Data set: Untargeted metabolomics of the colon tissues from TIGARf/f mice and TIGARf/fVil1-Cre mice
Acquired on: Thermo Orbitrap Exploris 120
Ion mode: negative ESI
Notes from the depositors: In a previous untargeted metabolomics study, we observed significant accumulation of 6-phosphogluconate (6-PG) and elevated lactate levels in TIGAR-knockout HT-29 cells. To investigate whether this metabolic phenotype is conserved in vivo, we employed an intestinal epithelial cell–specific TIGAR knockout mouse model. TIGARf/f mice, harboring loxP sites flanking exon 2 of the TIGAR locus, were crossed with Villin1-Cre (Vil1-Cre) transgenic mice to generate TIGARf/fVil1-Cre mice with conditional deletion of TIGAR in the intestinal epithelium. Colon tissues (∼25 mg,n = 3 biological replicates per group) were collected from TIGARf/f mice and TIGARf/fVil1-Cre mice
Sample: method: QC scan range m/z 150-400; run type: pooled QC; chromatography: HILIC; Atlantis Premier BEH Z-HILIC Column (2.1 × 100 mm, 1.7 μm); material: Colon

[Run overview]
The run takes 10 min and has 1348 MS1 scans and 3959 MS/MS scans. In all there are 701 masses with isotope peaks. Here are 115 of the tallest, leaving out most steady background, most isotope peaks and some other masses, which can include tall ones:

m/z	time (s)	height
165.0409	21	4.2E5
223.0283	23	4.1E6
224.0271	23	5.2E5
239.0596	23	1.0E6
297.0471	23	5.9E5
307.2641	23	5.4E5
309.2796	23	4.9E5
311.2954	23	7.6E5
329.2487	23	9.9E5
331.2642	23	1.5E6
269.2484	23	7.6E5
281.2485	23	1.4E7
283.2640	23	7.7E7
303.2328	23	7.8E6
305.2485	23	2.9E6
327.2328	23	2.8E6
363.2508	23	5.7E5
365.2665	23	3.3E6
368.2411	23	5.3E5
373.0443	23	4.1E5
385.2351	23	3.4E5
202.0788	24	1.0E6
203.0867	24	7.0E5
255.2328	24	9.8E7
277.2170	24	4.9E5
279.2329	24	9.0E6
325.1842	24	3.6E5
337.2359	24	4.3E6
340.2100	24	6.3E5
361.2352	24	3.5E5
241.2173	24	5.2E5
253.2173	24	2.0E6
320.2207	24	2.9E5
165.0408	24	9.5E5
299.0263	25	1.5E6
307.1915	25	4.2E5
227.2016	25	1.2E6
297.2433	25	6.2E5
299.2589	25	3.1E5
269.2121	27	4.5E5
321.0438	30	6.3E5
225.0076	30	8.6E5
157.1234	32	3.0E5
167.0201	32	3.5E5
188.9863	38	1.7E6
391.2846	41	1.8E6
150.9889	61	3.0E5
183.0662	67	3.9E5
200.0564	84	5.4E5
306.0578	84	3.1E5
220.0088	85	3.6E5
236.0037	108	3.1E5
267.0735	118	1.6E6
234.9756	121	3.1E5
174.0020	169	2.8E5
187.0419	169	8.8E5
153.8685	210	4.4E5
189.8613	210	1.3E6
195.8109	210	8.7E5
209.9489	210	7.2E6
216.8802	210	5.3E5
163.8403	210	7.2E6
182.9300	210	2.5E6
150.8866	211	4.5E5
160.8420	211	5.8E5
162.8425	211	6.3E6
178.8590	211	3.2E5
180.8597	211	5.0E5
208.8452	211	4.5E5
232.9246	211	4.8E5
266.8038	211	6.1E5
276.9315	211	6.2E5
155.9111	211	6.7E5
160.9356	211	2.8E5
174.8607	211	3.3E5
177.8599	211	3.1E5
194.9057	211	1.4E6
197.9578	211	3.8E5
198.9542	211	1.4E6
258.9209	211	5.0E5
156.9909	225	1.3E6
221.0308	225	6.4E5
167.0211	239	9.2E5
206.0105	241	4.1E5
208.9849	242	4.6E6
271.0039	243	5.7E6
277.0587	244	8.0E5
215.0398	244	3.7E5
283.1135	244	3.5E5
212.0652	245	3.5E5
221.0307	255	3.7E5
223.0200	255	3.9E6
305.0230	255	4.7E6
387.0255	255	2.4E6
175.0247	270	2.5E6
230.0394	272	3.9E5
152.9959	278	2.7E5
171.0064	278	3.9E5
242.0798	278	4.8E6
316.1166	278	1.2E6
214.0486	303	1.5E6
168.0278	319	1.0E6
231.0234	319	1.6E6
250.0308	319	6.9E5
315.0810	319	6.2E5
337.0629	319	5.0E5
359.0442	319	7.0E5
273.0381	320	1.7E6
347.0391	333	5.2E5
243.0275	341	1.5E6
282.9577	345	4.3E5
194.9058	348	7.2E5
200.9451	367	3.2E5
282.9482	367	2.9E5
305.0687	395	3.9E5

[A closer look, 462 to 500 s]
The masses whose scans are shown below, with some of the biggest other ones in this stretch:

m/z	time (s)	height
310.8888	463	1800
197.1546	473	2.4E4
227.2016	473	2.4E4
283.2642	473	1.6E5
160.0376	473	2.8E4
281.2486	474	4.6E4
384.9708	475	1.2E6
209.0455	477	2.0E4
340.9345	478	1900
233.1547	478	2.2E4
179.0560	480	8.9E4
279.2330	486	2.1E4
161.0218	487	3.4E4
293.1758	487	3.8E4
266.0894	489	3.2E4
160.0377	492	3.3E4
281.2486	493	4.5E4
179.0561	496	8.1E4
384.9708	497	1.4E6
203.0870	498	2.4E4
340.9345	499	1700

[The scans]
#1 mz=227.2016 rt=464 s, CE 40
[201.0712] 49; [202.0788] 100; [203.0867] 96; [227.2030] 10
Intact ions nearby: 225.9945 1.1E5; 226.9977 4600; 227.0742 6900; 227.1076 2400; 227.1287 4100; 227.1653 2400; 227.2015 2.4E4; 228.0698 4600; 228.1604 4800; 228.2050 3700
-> Composition C14H27O2-; not identified further. Much of the strong signal is not assigned to this ion. The spectrum may be mixed.

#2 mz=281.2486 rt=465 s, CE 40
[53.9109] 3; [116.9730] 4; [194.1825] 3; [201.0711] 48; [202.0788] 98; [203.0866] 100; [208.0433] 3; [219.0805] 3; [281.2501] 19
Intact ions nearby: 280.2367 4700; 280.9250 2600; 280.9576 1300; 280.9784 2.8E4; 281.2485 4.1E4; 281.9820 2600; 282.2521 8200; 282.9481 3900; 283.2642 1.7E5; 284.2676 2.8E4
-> Composition C18H33O2-; not identified further. Much of the strong signal is not assigned to this ion.

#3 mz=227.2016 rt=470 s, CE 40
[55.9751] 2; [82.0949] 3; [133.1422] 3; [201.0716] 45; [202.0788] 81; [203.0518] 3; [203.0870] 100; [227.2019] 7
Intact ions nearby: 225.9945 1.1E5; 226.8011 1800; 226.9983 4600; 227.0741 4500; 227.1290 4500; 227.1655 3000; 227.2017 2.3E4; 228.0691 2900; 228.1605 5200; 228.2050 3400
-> Composition C14H27O2-; not identified further. Much of the strong signal is not assigned to this ion.

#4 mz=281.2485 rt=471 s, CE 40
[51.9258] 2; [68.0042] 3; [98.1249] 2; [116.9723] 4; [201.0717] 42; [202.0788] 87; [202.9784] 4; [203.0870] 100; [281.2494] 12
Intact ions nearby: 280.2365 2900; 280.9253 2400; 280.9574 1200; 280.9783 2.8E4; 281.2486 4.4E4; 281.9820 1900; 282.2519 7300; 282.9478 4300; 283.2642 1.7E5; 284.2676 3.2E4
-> Composition C18H33O2-; not identified further. Much of the strong signal is not assigned to this ion.

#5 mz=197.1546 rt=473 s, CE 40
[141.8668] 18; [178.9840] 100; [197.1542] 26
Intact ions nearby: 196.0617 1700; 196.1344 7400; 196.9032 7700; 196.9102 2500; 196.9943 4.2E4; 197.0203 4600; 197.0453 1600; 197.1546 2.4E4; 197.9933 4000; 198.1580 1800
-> Best ion formula, uncertain: C12H21O2-. This scan alone may not settle the call. Much of the strong signal is not assigned to this ion. The spectrum may be mixed.

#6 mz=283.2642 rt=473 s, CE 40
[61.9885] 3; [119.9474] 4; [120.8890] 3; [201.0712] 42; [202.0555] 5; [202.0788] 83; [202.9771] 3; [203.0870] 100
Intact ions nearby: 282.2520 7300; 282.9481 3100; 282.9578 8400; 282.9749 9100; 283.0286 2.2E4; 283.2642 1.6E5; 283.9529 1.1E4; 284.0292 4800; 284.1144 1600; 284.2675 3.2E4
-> Composition C18H35O2-; not identified further. Much of the strong signal is not assigned to this ion.

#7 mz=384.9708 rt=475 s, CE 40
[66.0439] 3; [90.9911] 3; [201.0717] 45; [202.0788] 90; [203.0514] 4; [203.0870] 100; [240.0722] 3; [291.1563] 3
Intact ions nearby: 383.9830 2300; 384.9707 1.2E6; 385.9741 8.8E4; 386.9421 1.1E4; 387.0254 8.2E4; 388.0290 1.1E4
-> Formula candidates: C16H11Cl2O5S- 0.20. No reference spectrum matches.

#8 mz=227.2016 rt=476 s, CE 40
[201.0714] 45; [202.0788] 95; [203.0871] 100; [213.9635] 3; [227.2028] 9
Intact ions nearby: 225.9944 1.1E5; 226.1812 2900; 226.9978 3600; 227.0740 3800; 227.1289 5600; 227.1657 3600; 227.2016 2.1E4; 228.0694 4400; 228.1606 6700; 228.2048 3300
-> Composition C14H27O2-; not identified further. Much of the strong signal is not assigned to this ion. The spectrum may be mixed.

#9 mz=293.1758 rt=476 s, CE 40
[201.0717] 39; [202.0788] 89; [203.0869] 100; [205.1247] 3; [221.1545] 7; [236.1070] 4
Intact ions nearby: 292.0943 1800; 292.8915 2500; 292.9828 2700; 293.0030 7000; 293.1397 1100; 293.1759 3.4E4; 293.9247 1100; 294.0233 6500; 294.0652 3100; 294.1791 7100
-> Best ion formula, uncertain: C17H25O4-. Much of the strong signal is not assigned to this ion.

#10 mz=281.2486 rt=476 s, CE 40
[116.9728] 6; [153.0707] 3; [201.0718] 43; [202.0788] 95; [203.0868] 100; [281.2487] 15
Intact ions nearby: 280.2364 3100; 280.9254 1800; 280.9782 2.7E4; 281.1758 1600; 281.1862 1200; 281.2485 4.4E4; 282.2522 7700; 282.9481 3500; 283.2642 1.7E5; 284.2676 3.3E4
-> Composition C18H33O2-; not identified further. Much of the strong signal is not assigned to this ion.

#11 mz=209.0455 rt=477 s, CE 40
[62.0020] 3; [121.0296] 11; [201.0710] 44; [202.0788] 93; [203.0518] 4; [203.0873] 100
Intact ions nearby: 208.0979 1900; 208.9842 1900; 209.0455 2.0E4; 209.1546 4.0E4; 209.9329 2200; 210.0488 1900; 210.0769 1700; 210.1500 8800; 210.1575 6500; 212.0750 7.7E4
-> Likely formula C10H10O5 ([M-H]-, ion C10H9O5-). Much of the strong signal is not assigned to this ion. The spectrum may be mixed.

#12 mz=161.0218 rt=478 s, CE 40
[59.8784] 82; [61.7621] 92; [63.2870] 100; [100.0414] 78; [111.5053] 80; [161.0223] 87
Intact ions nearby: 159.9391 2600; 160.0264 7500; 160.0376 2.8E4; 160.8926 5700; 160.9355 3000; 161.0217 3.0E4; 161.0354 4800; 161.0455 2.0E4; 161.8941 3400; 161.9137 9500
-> Best ion formula, uncertain: C5HN6O-. This scan alone may not settle the call. Much of the strong signal is not assigned to this ion. The spectrum may be mixed.

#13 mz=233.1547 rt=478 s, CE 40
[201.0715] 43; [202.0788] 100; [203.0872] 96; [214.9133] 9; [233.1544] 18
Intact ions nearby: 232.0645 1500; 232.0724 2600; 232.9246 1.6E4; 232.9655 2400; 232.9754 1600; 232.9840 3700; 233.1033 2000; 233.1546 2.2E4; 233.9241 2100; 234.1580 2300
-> Best ion formula, uncertain: C15H21O2-. Much of the strong signal is not assigned to this ion. The spectrum may be mixed.

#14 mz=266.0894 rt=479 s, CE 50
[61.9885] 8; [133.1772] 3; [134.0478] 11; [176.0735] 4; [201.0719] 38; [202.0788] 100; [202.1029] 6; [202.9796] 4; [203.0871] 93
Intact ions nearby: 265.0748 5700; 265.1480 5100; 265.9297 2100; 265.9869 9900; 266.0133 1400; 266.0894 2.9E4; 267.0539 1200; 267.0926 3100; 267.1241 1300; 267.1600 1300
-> Best ion formula, uncertain: C10H12N5O4-. Much of the strong signal is not assigned to this ion.

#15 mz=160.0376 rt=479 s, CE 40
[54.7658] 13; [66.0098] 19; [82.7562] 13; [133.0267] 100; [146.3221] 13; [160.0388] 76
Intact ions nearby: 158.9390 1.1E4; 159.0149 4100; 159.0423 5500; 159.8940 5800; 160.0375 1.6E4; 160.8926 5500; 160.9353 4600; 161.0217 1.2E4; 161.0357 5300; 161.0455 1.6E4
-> Likely formula C5H3N7 ([M-H]-, ion C5H2N7-).
Possible structures for C5H3N7 [M-H]- (probability):
  N#CNc1nc(N)nc(C#N)n1 (in silico) 0.13
  [4-(cyanoamino)-1,3,5-triazin-2-yl]cyanamide, N#CNc1ncnc(NC#N)n1 0.06
  N#Cc1nnc2ncnn2c1N 0.04
  N#Cc1nc(-n2cnnc2)n[nH]1 (in silico) 0.03
  something else 0.74

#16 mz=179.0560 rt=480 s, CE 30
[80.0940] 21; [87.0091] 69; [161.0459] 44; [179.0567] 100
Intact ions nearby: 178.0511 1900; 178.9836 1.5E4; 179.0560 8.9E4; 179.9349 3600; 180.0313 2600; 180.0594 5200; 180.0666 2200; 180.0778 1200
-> Likely formula C6H12O6 ([M-H]-, ion C6H11O6-).
Possible structures for C6H12O6 [M-H]- (probability):
  myo-Inositol, OC1C(O)C(O)C(O)C(O)C1O 0.34
  something else 0.66
Annotated peaks:
  179.0567 = precursor
  161.0459 = C6H9O5- (loss of H2O)
  87.0091 = C3H3O3- (loss of C3H8O3)

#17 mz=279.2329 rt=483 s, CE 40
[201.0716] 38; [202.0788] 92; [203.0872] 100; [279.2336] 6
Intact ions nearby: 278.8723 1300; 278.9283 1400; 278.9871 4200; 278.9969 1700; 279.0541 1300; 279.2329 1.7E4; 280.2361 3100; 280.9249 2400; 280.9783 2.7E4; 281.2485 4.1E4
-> Best ion formula, uncertain: C18H31O2-. Much of the strong signal is not assigned to this ion.

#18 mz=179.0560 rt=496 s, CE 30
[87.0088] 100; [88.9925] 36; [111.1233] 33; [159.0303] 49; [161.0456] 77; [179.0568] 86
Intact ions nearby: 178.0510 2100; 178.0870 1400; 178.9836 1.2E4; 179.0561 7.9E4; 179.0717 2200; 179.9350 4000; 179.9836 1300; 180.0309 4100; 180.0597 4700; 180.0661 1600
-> Likely formula C6H12O6 ([M-H]-, ion C6H11O6-).
Possible structures for C6H12O6 [M-H]- (probability):
  myo-Inositol, OC1C(O)C(O)C(O)C(O)C1O 0.34
  3-deoxy-arabino-hexonic acid, O=C(O)C(O)CC(O)C(O)CO 0.03
  something else 0.63
Annotated peaks:
  179.0568 = precursor
  161.0456 = C6H9O5- (loss of H2O)
  87.0088 = C3H3O3- (loss of C3H8O3)

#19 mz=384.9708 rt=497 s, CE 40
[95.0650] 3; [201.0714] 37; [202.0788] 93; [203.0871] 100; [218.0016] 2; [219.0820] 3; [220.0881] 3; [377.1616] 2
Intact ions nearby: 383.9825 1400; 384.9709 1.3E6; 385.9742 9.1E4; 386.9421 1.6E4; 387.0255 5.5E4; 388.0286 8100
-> Formula candidates: C16H11Cl2O5S- 0.20. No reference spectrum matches.

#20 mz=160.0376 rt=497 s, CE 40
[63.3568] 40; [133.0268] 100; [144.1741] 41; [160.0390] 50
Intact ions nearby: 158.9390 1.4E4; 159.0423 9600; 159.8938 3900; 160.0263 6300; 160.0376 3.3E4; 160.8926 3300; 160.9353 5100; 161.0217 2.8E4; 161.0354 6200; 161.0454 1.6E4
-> Likely formula C5H3N7 ([M-H]-, ion C5H2N7-). This scan alone may not settle the call.
Possible structures for C5H3N7 [M-H]- (probability):
  N#Cc1nc(-n2cnnc2)n[nH]1 (in silico) 0.06
  N#CNc1nc(N)nc(C#N)n1 (in silico) 0.03
  N#Cc1nnc2ncnn2c1N 0.03
  something else 0.88

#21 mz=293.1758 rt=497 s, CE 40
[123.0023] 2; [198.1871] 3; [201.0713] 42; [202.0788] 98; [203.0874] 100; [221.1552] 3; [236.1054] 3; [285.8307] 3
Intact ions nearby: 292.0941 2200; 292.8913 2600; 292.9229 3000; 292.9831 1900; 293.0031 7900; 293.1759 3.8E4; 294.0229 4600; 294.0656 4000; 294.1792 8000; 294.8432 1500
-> Best ion formula, uncertain: C17H25O4-. Much of the strong signal is not assigned to this ion.

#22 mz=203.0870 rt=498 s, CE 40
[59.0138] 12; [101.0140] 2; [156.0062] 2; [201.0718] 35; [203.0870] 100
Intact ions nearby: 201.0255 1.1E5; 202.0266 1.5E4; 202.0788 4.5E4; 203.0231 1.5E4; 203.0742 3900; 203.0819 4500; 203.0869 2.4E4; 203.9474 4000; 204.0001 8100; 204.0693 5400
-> Best ion formula, uncertain: C16H11-. May be an in-source fragment. The spectrum may be mixed.

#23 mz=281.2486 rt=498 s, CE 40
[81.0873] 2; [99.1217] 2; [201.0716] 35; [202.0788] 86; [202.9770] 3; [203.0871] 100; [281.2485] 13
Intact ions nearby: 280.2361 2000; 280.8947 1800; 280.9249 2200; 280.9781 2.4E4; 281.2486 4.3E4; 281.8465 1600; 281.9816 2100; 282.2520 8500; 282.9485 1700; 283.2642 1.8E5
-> Composition C18H33O2-; not identified further. Much of the strong signal is not assigned to this ion.

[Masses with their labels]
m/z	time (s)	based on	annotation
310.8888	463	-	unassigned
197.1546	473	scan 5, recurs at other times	tentatively C12H21O2- (the spectrum may be mixed) (perhaps background, or a peak's tail)
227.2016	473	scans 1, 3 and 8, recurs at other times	probably C14H27O2- (the spectrum may be mixed) (perhaps background, or a peak's tail)
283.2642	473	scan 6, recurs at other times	probably C18H35O2- (the spectrum may be mixed) (perhaps background, or a peak's tail)
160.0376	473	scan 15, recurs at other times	probably C5H3N7 [M-H]- (perhaps background, or a peak's tail)
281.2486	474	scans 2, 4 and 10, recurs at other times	probably C18H33O2- (the spectrum may be mixed) (perhaps background, or a peak's tail)
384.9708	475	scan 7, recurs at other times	unassigned (perhaps background, or a peak's tail)
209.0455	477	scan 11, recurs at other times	probably C10H10O5 [M-H]- (the spectrum may be mixed) (perhaps background, or a peak's tail)
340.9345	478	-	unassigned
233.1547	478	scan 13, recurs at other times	tentatively C15H21O2- (the spectrum may be mixed) (perhaps background, or a peak's tail)
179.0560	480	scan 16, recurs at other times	probably C6H12O6 [M-H]- (perhaps background, or a peak's tail)
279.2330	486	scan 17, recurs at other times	tentatively C18H31O2- (the spectrum may be mixed) (perhaps background, or a peak's tail)
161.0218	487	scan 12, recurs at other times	tentatively C5HN6O- (the spectrum may be mixed) (perhaps background, or a peak's tail)
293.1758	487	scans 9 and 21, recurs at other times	tentatively C17H25O4- (the spectrum may be mixed) (perhaps background, or a peak's tail)
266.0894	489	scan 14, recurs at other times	tentatively C10H12N5O4- (the spectrum may be mixed) (perhaps background, or a peak's tail)
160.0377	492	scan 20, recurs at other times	probably C5H3N7 [M-H]- (perhaps background, or a peak's tail)
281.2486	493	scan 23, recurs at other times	probably C18H33O2- (the spectrum may be mixed) (perhaps background, or a peak's tail)
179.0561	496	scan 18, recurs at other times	probably C6H12O6 [M-H]- (perhaps background, or a peak's tail)
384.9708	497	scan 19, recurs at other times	unassigned (perhaps background, or a peak's tail)
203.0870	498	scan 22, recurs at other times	tentatively C16H11- (the spectrum may be mixed) (perhaps background, or a peak's tail)
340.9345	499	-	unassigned